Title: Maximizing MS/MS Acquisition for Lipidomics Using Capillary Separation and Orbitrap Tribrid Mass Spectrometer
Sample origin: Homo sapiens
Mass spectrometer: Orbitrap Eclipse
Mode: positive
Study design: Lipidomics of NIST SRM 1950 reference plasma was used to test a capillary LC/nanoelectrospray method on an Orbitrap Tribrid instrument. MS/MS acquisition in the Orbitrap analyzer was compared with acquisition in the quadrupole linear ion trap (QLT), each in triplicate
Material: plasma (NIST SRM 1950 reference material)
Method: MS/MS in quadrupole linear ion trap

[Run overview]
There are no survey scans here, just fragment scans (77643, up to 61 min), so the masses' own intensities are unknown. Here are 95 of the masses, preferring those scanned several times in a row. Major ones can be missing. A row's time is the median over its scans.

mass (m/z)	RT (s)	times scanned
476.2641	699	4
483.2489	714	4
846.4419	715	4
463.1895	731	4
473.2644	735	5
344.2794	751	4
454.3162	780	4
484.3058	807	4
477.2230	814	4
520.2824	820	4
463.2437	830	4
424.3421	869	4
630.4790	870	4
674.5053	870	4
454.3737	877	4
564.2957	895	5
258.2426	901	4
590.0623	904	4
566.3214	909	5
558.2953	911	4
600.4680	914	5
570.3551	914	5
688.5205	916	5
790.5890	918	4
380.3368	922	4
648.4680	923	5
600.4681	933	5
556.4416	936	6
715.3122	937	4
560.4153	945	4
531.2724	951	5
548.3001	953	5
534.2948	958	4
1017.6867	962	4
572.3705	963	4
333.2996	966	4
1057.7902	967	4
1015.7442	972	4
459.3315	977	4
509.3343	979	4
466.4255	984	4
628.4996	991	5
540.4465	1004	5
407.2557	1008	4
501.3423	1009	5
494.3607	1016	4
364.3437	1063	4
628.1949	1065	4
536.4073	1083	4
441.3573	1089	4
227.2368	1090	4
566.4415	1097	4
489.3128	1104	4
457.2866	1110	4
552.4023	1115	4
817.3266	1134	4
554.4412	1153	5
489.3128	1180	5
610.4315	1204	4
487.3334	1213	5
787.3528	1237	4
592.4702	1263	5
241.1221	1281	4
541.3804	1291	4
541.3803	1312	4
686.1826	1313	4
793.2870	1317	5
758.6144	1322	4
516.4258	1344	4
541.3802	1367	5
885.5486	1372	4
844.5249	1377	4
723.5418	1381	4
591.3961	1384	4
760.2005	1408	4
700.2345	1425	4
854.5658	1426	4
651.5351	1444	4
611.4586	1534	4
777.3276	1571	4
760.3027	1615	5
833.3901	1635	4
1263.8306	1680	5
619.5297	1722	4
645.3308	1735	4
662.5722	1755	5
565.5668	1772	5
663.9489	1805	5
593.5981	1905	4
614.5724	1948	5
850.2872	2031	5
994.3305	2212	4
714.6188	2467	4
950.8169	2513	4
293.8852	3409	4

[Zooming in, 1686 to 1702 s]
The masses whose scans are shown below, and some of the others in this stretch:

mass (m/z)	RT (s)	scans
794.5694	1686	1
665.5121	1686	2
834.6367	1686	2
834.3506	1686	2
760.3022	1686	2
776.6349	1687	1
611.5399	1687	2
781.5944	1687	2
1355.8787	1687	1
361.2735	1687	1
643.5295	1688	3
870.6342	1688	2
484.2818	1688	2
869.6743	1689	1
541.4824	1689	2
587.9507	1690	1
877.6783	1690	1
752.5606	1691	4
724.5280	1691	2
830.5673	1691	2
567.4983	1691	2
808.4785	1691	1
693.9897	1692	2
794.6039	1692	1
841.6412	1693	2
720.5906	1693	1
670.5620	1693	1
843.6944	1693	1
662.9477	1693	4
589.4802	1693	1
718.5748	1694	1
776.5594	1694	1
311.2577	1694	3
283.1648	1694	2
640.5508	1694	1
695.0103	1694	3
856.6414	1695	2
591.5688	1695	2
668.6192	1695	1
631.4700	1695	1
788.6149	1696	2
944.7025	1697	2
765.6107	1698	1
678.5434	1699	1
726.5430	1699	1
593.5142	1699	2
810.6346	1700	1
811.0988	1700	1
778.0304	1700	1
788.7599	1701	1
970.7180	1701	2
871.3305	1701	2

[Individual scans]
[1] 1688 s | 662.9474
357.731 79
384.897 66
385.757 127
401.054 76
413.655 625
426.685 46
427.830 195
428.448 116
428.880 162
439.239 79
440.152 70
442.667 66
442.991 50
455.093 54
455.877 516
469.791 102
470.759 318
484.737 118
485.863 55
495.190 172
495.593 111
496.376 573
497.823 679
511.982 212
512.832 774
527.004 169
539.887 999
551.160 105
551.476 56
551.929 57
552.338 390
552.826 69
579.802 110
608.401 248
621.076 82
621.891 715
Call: Reads as inorganic or metal-containing ion.

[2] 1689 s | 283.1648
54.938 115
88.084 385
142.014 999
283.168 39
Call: Ion formula probably C14H23N2O4+. This scan alone may not settle the call.
Possible structures for C7H11NO2 [2M+H]+ (probability):
  1-morpholin-4-ylprop-2-en-1-one, C=CC(=O)N1CCOCC1, p=0.24
  something else, p=0.76
Annotated peaks:
  142.014 C5H4NO4+

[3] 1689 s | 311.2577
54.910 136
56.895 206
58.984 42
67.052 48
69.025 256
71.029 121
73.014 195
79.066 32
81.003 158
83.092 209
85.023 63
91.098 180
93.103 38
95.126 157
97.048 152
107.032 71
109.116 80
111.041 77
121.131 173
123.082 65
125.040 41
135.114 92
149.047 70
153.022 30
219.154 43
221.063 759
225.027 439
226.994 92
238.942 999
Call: Ion formula probably C19H35O3+. This scan alone may not settle the call. Some main peaks are unassigned, so the spectrum may be mixed.

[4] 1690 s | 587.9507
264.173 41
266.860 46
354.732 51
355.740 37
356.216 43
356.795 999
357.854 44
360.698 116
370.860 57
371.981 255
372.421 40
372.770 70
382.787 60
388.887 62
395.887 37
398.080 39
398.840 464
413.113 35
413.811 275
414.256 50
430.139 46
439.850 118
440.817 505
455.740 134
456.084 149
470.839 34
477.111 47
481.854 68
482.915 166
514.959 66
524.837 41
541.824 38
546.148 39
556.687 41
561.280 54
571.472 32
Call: Reads as inorganic or metal-containing ion.

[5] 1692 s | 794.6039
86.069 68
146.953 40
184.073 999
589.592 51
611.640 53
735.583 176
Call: [M+H]+ of PC O-38:5, C46H84NO7P (rule-based lipid annotation). Only the total of carbons and double bonds is known.
Annotated peaks:
  589.592 C40H77O2+
  184.073 C5H15NO4P+

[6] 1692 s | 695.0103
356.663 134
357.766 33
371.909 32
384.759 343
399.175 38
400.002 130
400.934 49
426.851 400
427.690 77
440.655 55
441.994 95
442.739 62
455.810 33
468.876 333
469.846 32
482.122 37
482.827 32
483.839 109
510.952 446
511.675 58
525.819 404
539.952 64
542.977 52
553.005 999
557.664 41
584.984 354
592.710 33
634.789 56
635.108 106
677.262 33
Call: Reads as inorganic or metal-containing ion.

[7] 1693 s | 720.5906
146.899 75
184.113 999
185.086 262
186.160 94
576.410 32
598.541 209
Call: Ion formula probably C40H83NO7P+. This scan alone may not settle the call.

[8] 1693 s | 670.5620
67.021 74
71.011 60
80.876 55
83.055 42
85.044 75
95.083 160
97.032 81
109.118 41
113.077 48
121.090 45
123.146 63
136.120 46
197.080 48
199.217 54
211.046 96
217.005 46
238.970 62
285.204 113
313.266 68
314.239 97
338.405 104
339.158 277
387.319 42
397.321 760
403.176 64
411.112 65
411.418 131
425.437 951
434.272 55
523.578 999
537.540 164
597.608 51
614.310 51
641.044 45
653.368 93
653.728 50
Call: Ion formula probably C39H76NO7+. This scan alone may not settle the call.

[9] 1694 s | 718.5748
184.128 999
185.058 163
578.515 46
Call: Ion formula C40H81NO7P+; adduct and structure open. This scan alone may not settle the call. Some main peaks are unassigned, so the spectrum may be mixed.

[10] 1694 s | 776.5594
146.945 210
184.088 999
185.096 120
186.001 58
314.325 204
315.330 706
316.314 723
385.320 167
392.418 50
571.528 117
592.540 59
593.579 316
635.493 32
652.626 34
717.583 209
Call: A weak lead: PE 40:5, C45H80NO8P, [M+H-H2O]+.

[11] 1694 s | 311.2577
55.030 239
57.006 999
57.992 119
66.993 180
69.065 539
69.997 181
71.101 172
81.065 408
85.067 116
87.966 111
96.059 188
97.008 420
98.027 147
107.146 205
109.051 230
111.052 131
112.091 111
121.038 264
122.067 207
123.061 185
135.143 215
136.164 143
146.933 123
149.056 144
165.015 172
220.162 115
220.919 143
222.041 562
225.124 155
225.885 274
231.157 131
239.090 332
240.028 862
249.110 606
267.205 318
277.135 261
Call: Ion formula C19H35O3+; adduct and structure open. This scan alone may not settle the call. Some main peaks are unassigned, so the spectrum may be mixed.

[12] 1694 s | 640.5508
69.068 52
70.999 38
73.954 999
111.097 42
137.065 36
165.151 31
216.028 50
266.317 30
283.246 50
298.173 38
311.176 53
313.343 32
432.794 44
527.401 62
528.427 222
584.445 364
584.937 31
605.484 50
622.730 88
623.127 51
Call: Ion formula probably C38H74NO6+.

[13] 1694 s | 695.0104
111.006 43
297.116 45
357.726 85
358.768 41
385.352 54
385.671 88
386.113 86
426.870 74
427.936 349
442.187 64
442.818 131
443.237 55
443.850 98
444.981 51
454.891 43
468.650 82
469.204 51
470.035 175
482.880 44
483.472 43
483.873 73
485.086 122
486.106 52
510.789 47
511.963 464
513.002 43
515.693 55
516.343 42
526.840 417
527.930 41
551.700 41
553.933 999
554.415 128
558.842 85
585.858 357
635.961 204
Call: Reads as inorganic or metal-containing ion.

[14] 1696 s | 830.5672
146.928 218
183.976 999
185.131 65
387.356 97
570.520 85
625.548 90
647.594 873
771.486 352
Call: Ion formula probably C46H82NNaO8P+.

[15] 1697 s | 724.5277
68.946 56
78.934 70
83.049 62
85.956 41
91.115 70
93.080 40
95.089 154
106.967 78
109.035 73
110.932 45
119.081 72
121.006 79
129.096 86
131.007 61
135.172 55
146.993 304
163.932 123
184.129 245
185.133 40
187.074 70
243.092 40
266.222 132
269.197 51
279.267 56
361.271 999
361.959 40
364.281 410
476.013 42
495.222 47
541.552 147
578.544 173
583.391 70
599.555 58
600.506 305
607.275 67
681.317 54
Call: Ion formula probably C41H75NO7P+.

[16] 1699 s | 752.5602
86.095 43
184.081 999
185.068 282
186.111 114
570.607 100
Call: Ion formula probably C43H79NO7P+. This scan alone may not settle the call.

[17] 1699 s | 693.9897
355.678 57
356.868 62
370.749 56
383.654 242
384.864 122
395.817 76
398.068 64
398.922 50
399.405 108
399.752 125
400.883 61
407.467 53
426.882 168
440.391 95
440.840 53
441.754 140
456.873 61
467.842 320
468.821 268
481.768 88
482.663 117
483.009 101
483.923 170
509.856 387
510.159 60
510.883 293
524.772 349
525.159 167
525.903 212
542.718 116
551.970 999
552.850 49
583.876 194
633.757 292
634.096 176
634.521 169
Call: Reads as inorganic or metal-containing ion.

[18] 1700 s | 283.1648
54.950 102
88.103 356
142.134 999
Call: Ion formula probably C14H23N2O4+. This scan alone may not settle the call.
Possible structures for C7H11NO2 [2M+H]+ (probability):
  1-morpholin-4-ylprop-2-en-1-one, C=CC(=O)N1CCOCC1, p=0.24
  something else, p=0.76

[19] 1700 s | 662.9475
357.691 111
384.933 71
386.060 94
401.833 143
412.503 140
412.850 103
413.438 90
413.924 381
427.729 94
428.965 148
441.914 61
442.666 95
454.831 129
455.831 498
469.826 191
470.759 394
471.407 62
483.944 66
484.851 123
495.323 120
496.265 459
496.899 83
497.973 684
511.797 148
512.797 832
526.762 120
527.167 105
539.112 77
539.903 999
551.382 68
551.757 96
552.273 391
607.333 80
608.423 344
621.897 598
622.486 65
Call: Reads as inorganic or metal-containing ion.

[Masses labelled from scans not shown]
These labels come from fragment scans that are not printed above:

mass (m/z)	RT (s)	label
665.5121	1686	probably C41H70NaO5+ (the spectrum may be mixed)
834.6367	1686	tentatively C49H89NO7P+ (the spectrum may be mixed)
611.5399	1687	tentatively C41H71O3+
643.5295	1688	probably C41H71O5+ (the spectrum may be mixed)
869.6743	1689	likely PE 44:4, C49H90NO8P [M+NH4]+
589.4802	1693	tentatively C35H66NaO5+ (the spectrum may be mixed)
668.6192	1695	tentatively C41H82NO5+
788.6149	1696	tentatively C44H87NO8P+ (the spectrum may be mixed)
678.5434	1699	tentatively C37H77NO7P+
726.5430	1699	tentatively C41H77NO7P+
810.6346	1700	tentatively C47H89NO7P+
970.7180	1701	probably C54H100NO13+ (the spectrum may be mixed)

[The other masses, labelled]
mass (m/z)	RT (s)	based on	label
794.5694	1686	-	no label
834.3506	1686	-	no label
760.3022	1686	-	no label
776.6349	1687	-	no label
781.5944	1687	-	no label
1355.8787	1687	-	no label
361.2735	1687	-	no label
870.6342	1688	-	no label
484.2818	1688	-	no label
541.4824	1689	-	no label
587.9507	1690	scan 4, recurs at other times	probably an inorganic or metal-containing ion (perhaps background, or a peak's tail)
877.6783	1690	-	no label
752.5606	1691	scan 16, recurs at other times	tentatively C43H79NO7P+ (perhaps background, or a peak's tail)
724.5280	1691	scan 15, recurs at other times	tentatively C41H75NO7P+ (perhaps background, or a peak's tail)
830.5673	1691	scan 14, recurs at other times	tentatively C46H82NNaO8P+ (perhaps background, or a peak's tail)
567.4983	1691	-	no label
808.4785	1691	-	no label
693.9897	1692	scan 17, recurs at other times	probably an inorganic or metal-containing ion (perhaps background, or a peak's tail)
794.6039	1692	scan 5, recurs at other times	PC O-38:5, C46H84NO7P [M+H]+ (perhaps background, or a peak's tail)
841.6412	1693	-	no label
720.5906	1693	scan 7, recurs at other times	tentatively C40H83NO7P+ (perhaps background, or a peak's tail)
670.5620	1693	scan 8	tentatively C39H76NO7+
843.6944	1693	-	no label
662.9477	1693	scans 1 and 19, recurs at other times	probably an inorganic or metal-containing ion (perhaps background, or a peak's tail)
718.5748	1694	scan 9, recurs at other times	probably C40H81NO7P+ (the spectrum may be mixed) (perhaps background, or a peak's tail)
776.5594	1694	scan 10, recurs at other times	tentatively PE 40:5, C45H80NO8P [M+H-H2O]+ (perhaps background, or a peak's tail)
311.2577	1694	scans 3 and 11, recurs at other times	tentatively C19H35O3+ (the spectrum may be mixed) (perhaps background, or a peak's tail)
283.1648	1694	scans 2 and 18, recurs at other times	tentatively C14H23N2O4+ (perhaps background, or a peak's tail)
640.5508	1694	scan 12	tentatively C38H74NO6+
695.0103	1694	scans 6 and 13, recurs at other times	probably an inorganic or metal-containing ion (perhaps background, or a peak's tail)
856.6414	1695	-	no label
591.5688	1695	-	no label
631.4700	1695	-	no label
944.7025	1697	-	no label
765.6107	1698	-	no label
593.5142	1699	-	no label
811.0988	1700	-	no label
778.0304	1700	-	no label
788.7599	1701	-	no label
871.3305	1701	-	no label